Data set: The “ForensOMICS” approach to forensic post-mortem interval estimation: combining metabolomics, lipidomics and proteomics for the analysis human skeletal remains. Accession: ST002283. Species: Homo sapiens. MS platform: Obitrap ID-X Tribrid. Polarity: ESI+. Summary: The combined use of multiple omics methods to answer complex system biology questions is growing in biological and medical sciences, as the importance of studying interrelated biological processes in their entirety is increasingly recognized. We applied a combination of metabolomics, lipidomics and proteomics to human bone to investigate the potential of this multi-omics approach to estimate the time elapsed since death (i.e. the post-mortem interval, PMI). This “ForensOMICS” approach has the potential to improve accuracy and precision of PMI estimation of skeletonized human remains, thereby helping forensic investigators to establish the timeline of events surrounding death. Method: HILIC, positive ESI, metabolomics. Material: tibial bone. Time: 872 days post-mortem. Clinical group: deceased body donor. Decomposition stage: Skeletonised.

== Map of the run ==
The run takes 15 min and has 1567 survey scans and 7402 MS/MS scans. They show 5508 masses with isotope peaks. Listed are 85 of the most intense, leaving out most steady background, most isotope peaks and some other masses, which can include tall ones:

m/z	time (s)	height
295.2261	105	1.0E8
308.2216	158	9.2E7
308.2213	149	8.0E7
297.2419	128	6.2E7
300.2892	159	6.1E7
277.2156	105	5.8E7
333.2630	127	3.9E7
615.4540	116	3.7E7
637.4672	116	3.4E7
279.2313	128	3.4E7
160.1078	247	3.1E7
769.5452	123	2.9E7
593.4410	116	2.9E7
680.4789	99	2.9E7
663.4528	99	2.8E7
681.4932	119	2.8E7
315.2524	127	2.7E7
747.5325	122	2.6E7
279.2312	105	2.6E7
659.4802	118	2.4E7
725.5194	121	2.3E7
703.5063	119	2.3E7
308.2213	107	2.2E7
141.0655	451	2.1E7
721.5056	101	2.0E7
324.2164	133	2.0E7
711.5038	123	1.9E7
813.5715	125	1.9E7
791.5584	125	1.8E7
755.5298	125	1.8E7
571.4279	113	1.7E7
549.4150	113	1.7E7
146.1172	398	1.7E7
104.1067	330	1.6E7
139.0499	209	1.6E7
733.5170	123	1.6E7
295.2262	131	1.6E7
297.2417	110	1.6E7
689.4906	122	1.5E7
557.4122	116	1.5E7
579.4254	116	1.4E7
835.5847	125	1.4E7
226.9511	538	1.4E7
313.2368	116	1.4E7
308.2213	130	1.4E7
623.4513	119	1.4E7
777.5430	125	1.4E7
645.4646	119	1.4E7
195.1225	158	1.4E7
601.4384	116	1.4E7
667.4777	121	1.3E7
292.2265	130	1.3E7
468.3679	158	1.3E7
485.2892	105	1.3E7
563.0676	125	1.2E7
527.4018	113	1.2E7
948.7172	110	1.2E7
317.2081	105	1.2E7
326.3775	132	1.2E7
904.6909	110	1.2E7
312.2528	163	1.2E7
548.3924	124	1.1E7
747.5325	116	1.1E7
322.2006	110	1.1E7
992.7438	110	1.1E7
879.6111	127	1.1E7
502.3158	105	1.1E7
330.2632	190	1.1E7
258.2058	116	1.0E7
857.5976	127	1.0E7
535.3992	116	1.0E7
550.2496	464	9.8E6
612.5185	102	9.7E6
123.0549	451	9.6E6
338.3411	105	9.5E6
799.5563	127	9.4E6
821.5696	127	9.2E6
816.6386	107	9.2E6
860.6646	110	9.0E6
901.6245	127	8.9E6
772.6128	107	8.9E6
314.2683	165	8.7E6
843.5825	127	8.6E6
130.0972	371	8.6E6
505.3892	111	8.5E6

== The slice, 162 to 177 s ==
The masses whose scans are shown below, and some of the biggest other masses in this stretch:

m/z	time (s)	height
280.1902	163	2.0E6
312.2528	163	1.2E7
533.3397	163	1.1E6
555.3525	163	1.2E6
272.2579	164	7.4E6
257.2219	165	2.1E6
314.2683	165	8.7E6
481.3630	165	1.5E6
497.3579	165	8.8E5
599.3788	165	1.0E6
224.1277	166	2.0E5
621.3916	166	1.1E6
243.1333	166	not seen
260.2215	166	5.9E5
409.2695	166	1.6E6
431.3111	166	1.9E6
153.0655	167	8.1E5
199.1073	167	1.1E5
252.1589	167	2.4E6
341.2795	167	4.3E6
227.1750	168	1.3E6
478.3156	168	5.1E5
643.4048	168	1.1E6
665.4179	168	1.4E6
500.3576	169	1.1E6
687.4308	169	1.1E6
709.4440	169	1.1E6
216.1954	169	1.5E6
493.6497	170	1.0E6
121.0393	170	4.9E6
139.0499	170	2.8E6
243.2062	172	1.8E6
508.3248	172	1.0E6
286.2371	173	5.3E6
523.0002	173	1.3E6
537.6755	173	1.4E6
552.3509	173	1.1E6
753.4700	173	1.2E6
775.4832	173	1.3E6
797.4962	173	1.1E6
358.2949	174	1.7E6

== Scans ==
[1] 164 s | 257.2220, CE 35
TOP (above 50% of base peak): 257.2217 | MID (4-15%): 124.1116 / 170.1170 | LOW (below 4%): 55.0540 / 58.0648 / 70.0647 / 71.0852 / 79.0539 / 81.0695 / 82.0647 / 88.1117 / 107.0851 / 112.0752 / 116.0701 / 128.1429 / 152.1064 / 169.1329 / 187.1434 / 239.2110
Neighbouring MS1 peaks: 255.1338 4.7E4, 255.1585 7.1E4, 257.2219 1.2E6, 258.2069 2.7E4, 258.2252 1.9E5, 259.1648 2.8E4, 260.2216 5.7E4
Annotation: C14H29N2O2+; most likely C14H28N2O2 as [M+H]+. No structure assigned. (p = 0.74).
Peaks:
55.0540 C4H7+
58.0648 C3H8N+
70.0647 C4H8N+
71.0852 C5H11+
79.0539 C6H7+
81.0695 C6H9+
82.0647 C5H8N+
88.1117 C5H14N+
107.0851 C8H11+
112.0752 C6H10NO+
116.0701 C5H10NO2+
124.1116 C8H14N+
128.1429 C8H18N+
169.1329 C9H17N2O+ (loss of C5H12O)
170.1170 C9H16NO2+ (loss of C5H13N)
187.1434 C9H19N2O2+ (loss of C5H10)
239.2110 C14H27N2O+ (loss of H2O)
257.2217 C14H29N2O2+ precursor

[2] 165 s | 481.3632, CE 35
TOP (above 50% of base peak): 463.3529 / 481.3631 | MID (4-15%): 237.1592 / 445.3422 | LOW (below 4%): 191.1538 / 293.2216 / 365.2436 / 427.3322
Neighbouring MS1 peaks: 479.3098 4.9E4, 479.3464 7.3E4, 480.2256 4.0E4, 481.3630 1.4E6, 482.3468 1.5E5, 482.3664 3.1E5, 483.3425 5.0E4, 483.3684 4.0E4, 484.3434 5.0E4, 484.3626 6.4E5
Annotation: Ion formula probably C27H49N2O5+.

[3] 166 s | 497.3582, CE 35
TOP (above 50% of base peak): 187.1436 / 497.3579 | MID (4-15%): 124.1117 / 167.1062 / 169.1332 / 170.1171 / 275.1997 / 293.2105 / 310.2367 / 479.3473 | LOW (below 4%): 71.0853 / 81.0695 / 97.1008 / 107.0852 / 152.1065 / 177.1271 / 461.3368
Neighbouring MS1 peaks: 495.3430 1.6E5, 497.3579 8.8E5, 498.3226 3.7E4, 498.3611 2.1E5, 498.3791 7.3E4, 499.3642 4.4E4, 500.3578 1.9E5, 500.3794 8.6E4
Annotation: Ion formula probably C27H49N2O6+. (p = 0.87).
Peaks:
124.1117 C8H14N+
152.1065 C9H14NO+
167.1062 C10H15O2+
169.1332 C9H17N2O+
170.1171 C9H16NO2+
187.1436 C9H19N2O2+
275.1997 C18H27O2+
293.2105 C18H29O3+
310.2367 C18H32NO3+
461.3368 C27H45N2O4+ (loss of 2 H2O)
479.3473 C27H47N2O5+ (loss of H2O)
497.3579 C27H49N2O6+ precursor

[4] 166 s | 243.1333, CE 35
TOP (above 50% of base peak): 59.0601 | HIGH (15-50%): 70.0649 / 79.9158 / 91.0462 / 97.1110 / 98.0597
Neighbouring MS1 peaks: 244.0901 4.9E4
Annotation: C11H19N2O4+; most likely C11H18N2O4 as [M+H]+. No structure assigned. (p = 0.89). Class: Carboxylic acids and derivatives.
Possible structures for C11H18N2O4 [M+H]+ (probability):
CC(C)C(NC(=O)C1CCCN1C=O)C(=O)O (in silico) (8%)
CC(C)C(NC(=O)CN1CCCC1=O)C(=O)O (5%)
other (87%)
Peaks:
59.0601 C2H7N2+
70.0649 C4H8N+
98.0597 C5H8NO+

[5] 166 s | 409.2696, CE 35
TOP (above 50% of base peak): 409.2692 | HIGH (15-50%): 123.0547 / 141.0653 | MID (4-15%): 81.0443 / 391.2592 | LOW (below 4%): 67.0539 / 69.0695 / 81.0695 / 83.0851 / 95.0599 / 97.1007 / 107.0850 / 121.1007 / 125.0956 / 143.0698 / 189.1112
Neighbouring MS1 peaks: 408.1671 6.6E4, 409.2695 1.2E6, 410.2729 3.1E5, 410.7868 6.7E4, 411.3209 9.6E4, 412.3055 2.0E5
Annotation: Ion formula probably C22H37N2O5+. (p = 0.57).
Peaks:
81.0443 C4H5N2+
83.0851 C6H11+
95.0599 C5H7N2+
97.1007 C7H13+
123.0547 C6H7N2O+
125.0956 C8H13O+
141.0653 C6H9N2O2+
409.2692 C22H37N2O5+ precursor

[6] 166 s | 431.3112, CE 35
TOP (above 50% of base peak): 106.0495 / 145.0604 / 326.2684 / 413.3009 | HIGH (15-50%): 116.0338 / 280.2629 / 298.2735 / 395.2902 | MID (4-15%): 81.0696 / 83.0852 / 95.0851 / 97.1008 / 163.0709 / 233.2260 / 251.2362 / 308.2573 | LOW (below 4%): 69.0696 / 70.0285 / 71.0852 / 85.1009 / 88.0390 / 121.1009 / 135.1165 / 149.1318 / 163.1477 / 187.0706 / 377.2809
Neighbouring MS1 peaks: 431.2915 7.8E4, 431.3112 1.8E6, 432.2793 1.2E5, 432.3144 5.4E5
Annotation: C22H43N2O6+; most likely C22H42N2O6 as [M+H]+. No structure assigned. (p = 0.98). Class: Carboxylic acids and derivatives.
Peaks:
81.0696 C6H9+
83.0852 C6H11+
95.0851 C7H11+
97.1008 C7H13+
106.0495 C3H8NO3+
116.0338 C4H6NO3+
145.0604 C5H9N2O3+
163.0709 C5H11N2O4+
233.2260 C17H29+
251.2362 C17H31O+
280.2629 C18H34NO+
298.2735 C18H36NO2+
308.2573 C19H34NO2+
326.2684 C19H36NO3+
395.2902 C22H39N2O4+ (loss of 2 H2O)

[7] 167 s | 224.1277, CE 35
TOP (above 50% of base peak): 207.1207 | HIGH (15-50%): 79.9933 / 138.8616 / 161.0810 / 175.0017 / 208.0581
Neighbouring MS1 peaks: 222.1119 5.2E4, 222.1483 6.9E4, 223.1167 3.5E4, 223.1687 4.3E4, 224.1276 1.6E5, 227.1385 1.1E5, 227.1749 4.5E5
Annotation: Ion formula probably C12H18NO3+. Much of the strong signal is not assigned to this ion.

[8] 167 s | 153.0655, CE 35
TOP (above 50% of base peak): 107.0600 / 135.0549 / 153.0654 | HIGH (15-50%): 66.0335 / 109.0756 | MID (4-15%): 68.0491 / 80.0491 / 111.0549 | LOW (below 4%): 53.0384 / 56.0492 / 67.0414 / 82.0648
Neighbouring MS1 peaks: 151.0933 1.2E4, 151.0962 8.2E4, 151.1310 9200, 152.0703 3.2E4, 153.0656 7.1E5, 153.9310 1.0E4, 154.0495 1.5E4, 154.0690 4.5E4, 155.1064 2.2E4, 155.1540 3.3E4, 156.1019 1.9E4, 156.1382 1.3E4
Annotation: C7H9N2O2+; most likely C7H8N2O2 as [M+H]+. No structure assigned. (p = 0.98). Class: Azoles.
Possible structures for C7H8N2O2 [M+H]+ (probability):
3-(1-methylimidazol-4-yl)prop-2-enoic acid, Cn1cnc(C=CC(=O)O)c1 (12%)
3-(2-methyl-1H-imidazol-5-yl)prop-2-enoic acid, Cc1ncc(C=CC(=O)O)[nH]1 (5%)
other (83%)
Peaks:
66.0335 C4H4N+ (loss of C3H5NO2)
68.0491 C4H6N+ (loss of C3H3NO2)
80.0491 C5H6N+ (loss of C2H3NO2)
107.0600 C6H7N2+ (loss of CH2O2)
109.0756 C6H9N2+ (loss of CO2)
111.0549 C5H7N2O+ (loss of C2H2O)
135.0549 C7H7N2O+ (loss of H2O)
153.0654 C7H9N2O2+ precursor

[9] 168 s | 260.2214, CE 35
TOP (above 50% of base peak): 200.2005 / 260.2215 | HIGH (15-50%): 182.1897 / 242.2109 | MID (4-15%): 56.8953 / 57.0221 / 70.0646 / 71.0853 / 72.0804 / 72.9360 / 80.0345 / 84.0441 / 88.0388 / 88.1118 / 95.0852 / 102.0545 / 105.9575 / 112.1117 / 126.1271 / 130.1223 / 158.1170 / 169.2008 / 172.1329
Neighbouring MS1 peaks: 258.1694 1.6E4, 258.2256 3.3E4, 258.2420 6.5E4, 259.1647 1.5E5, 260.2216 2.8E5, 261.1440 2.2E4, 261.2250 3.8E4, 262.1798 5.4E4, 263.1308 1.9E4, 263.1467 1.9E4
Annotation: C14H30NO3+; most likely C14H29NO3 as [M+H]+. No structure assigned. (p = 0.97).
Peaks:
70.0646 C4H8N+
71.0853 C5H11+
72.0804 C4H10N+
80.0345 CH6NO3+
84.0441 C4H6NO+
88.0388 C3H6NO2+
88.1118 C5H14N+
95.0852 C7H11+
102.0545 C4H8NO2+
112.1117 C7H14N+
126.1271 C8H16N+
130.1223 C7H16NO+
158.1170 C8H16NO2+
172.1329 C9H18NO2+ (loss of C5H12O)
182.1897 C12H24N+ (loss of C2H6O3)
200.2005 C12H26NO+ (loss of C2H4O2)
242.2109 C14H28NO2+ (loss of H2O)
260.2215 C14H30NO3+ precursor

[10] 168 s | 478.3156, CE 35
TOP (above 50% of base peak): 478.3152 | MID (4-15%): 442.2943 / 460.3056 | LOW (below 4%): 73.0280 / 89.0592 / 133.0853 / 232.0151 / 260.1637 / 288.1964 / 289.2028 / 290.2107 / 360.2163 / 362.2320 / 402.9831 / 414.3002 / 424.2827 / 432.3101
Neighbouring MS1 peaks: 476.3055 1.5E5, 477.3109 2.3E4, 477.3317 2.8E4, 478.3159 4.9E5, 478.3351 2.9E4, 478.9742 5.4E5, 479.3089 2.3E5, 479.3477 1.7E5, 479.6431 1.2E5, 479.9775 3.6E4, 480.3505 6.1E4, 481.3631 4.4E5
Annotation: Ion formula C27H44NO6+; adduct and structure open. (p = 0.94).
Peaks:
73.0280 C3H5O2+
260.1637 C16H22NO2+
289.2028 C18H27NO2+•
290.2107 C18H28NO2+
360.2163 C21H30NO4+
362.2320 C21H32NO4+
424.2827 C27H38NO3+ (loss of 3 H2O)
432.3101 C26H42NO4+ (loss of CH2O2)
442.2943 C27H40NO4+ (loss of 2 H2O)
478.3152 C27H44NO6+ precursor

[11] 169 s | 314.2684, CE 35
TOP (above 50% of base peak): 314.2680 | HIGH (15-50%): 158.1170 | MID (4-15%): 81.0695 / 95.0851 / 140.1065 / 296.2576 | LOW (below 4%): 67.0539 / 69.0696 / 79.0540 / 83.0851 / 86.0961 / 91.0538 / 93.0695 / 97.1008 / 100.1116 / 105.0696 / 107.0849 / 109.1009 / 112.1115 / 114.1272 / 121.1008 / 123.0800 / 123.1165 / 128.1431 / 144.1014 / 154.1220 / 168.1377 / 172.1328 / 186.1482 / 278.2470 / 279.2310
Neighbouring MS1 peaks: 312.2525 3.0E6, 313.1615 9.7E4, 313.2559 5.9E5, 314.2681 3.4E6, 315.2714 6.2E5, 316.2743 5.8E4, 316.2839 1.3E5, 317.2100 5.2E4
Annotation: Ion formula C18H36NO3+; adduct and structure open. (p = 0.99).
Peaks:
67.0539 C5H7+
69.0696 C5H9+
79.0540 C6H7+
81.0695 C6H9+
83.0851 C6H11+
86.0961 C5H12N+
91.0538 C7H7+
93.0695 C7H9+
95.0851 C7H11+
97.1008 C7H13+
100.1116 C6H14N+
105.0696 C8H9+
109.1009 C8H13+
112.1115 C7H14N+
114.1272 C7H16N+
123.0800 C8H11O+
128.1431 C8H18N+
140.1065 C8H14NO+
144.1014 C7H14NO2+
154.1220 C9H16NO+
158.1170 C8H16NO2+
168.1377 C10H18NO+
172.1328 C9H18NO2+
186.1482 C10H20NO2+
278.2470 C18H32NO+ (loss of 2 H2O)
279.2310 C18H31O2+ (loss of H2O + NH3)
296.2576 C18H34NO2+ (loss of H2O)
314.2680 C18H36NO3+ precursor

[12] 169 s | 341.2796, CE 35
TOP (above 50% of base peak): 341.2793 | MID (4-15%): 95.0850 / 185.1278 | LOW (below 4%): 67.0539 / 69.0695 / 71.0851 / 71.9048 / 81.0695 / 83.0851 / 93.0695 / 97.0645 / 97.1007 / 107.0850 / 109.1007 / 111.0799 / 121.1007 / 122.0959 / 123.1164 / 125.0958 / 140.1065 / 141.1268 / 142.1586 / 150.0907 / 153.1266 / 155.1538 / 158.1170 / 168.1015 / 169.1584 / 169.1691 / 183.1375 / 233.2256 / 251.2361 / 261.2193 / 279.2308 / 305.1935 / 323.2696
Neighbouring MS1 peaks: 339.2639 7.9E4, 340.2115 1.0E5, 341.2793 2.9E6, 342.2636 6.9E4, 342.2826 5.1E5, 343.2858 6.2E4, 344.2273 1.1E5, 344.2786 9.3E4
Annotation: Ion formula C19H37N2O3+; adduct and structure open. This scan alone may not settle the call. (p = 0.94).
Peaks:
67.0539 C5H7+
69.0695 C5H9+
71.0851 C5H11+
81.0695 C6H9+
83.0851 C6H11+
93.0695 C7H9+
95.0850 C7H11+
97.0645 C6H9O+
97.1007 C7H13+
107.0850 C8H11+
109.1007 C8H13+
111.0799 C7H11O+
121.1007 C9H13+
122.0959 C8H12N+
123.1164 C9H15+
125.0958 C8H13O+
140.1065 C8H14NO+
141.1268 C9H17O+
142.1586 C9H20N+
150.0907 C9H12NO+
153.1266 C10H17O+
155.1538 C9H19N2+
158.1170 C8H16NO2+
168.1015 C9H14NO2+
169.1584 C11H21O+
169.1691 C10H21N2+
183.1375 C11H19O2+
185.1278 C9H17N2O2+
233.2256 C17H29+
251.2361 C17H31O+ (loss of C2H6N2O2)
261.2193 C18H29O+
279.2308 C18H31O2+ (loss of CH6N2O)
341.2793 C19H37N2O3+ precursor

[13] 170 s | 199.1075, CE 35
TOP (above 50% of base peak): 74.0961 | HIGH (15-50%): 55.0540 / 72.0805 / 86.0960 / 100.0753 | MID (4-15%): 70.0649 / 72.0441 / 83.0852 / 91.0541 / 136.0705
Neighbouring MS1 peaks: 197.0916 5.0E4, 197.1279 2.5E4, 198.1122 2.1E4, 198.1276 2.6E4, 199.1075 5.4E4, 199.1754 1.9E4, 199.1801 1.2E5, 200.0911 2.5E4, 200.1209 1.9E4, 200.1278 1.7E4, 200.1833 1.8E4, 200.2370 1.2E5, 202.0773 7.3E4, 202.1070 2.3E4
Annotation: C9H15N2O3+; most likely C9H14N2O3 as [M+H]+. No structure assigned. (p = 0.75) The spectrum may be mixed.
Peaks:
55.0540 C4H7+
70.0649 C4H8N+
72.0441 C3H6NO+
72.0805 C4H10N+
74.0961 C4H12N+
83.0852 C6H11+
86.0960 C5H12N+
91.0541 C7H7+
100.0753 C5H10NO+ (loss of C4H5NO2)

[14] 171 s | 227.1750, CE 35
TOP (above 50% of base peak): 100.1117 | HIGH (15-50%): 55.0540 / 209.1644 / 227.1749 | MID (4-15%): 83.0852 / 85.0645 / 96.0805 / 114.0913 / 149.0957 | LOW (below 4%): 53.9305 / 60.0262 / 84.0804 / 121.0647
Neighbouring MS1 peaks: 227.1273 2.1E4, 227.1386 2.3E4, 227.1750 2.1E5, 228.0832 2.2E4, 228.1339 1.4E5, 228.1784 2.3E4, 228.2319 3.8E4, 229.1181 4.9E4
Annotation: Ion formula probably C12H23N2O2+. (p = 0.86).
Peaks:
55.0540 C4H7+
83.0852 C6H11+
85.0645 C5H9O+
96.0805 C6H10N+
100.1117 C6H14N+
114.0913 C6H12NO+
149.0957 C10H13O+
209.1644 C12H21N2O+ (loss of H2O)
227.1749 C12H23N2O2+ precursor

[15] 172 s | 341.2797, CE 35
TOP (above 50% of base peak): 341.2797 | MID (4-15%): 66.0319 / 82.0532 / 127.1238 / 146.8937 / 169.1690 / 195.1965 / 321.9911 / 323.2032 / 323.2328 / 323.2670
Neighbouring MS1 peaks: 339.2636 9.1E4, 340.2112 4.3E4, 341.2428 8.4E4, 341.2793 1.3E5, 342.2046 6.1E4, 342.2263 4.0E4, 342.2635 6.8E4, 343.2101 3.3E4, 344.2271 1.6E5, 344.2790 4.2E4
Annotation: Ion formula C19H37N2O3+; adduct and structure open. This scan alone may not settle the call.

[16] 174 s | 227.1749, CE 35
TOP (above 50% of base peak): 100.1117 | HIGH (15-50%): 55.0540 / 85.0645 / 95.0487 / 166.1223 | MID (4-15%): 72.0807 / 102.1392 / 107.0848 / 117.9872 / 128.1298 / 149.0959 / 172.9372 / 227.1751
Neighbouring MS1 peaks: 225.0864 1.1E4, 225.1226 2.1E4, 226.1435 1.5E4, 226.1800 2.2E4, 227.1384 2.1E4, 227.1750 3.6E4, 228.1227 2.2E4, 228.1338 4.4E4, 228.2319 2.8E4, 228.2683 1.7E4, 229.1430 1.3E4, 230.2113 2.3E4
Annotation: Ion formula C12H23N2O2+; adduct and structure open. This scan alone may not settle the call. (p = 0.96).
Peaks:
55.0540 C4H7+
72.0807 C4H10N+
85.0645 C5H9O+
95.0487 C6H7O+
100.1117 C6H14N+
107.0848 C8H11+
149.0959 C10H13O+
166.1223 C10H16NO+ (loss of C2H7NO)
227.1751 C12H23N2O2+ precursor

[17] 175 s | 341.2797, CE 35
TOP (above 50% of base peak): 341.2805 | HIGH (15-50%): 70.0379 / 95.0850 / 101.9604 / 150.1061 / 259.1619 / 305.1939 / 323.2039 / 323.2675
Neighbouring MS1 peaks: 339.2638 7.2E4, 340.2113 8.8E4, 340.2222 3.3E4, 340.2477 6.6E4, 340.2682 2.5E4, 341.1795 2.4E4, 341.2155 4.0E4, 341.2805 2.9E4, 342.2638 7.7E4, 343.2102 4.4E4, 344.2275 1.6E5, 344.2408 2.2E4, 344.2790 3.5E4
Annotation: Ion formula C19H37N2O3+; adduct and structure open. This scan alone may not settle the call. The spectrum may be mixed.

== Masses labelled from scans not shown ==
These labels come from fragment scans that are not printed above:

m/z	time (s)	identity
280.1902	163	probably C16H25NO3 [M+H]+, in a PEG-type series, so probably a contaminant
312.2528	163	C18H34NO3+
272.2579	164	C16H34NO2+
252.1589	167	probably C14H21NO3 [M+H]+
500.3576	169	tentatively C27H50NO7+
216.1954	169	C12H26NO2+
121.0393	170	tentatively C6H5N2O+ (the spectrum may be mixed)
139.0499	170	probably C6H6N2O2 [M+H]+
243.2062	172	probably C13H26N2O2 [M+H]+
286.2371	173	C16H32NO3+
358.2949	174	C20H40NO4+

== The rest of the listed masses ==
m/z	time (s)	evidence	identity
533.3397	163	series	probably a PEG-type polymer or detergent, one of a series with steps of C2H4O
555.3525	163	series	probably a PEG-type polymer or detergent, one of a series with steps of C2H4O
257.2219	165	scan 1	probably C14H28N2O2 [M+H]+
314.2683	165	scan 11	C18H36NO3+
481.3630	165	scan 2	tentatively C27H49N2O5+
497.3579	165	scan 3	tentatively C27H49N2O6+
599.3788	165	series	probably a PEG-type polymer or detergent, one of a series with steps of C2H4O
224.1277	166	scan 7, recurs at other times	tentatively C12H18NO3+ (the spectrum may be mixed) (perhaps background, or a peak's tail)
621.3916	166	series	probably a PEG-type polymer or detergent, one of a series with steps of C2H4O
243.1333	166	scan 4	probably C11H18N2O4 [M+H]+ (not in the survey scan, so doubtful)
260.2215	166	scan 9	probably C14H29NO3 [M+H]+
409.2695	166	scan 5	tentatively C22H37N2O5+
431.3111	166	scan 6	probably C22H42N2O6 [M+H]+
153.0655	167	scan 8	probably C7H8N2O2 [M+H]+
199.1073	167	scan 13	probably C9H14N2O3 [M+H]+ (the spectrum may be mixed)
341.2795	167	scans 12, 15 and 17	probably C19H37N2O3+
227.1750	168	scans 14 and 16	tentatively C12H23N2O2+
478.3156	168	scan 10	C27H44NO6+
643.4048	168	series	probably a PEG-type polymer or detergent, one of a series with steps of C2H4O
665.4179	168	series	probably a PEG-type polymer or detergent, one of a series with steps of C2H4O
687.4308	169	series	probably a PEG-type polymer or detergent, one of a series with steps of C2H4O
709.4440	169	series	probably a PEG-type polymer or detergent, one of a series with steps of C2H4O
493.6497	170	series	probably a PEG-type polymer or detergent, one of a series with steps of C2H4O
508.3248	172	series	probably a PEG-type polymer or detergent, one of a series with steps of C2H4O
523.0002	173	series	probably a PEG-type polymer or detergent, one of a series with steps of C2H4O
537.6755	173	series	probably a PEG-type polymer or detergent, one of a series with steps of C2H4O
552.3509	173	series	probably a PEG-type polymer or detergent, one of a series with steps of C2H4O
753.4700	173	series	probably a PEG-type polymer or detergent, one of a series with steps of C2H4O
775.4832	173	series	probably a PEG-type polymer or detergent, one of a series with steps of C2H4O
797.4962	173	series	probably a PEG-type polymer or detergent, one of a series with steps of C2H4O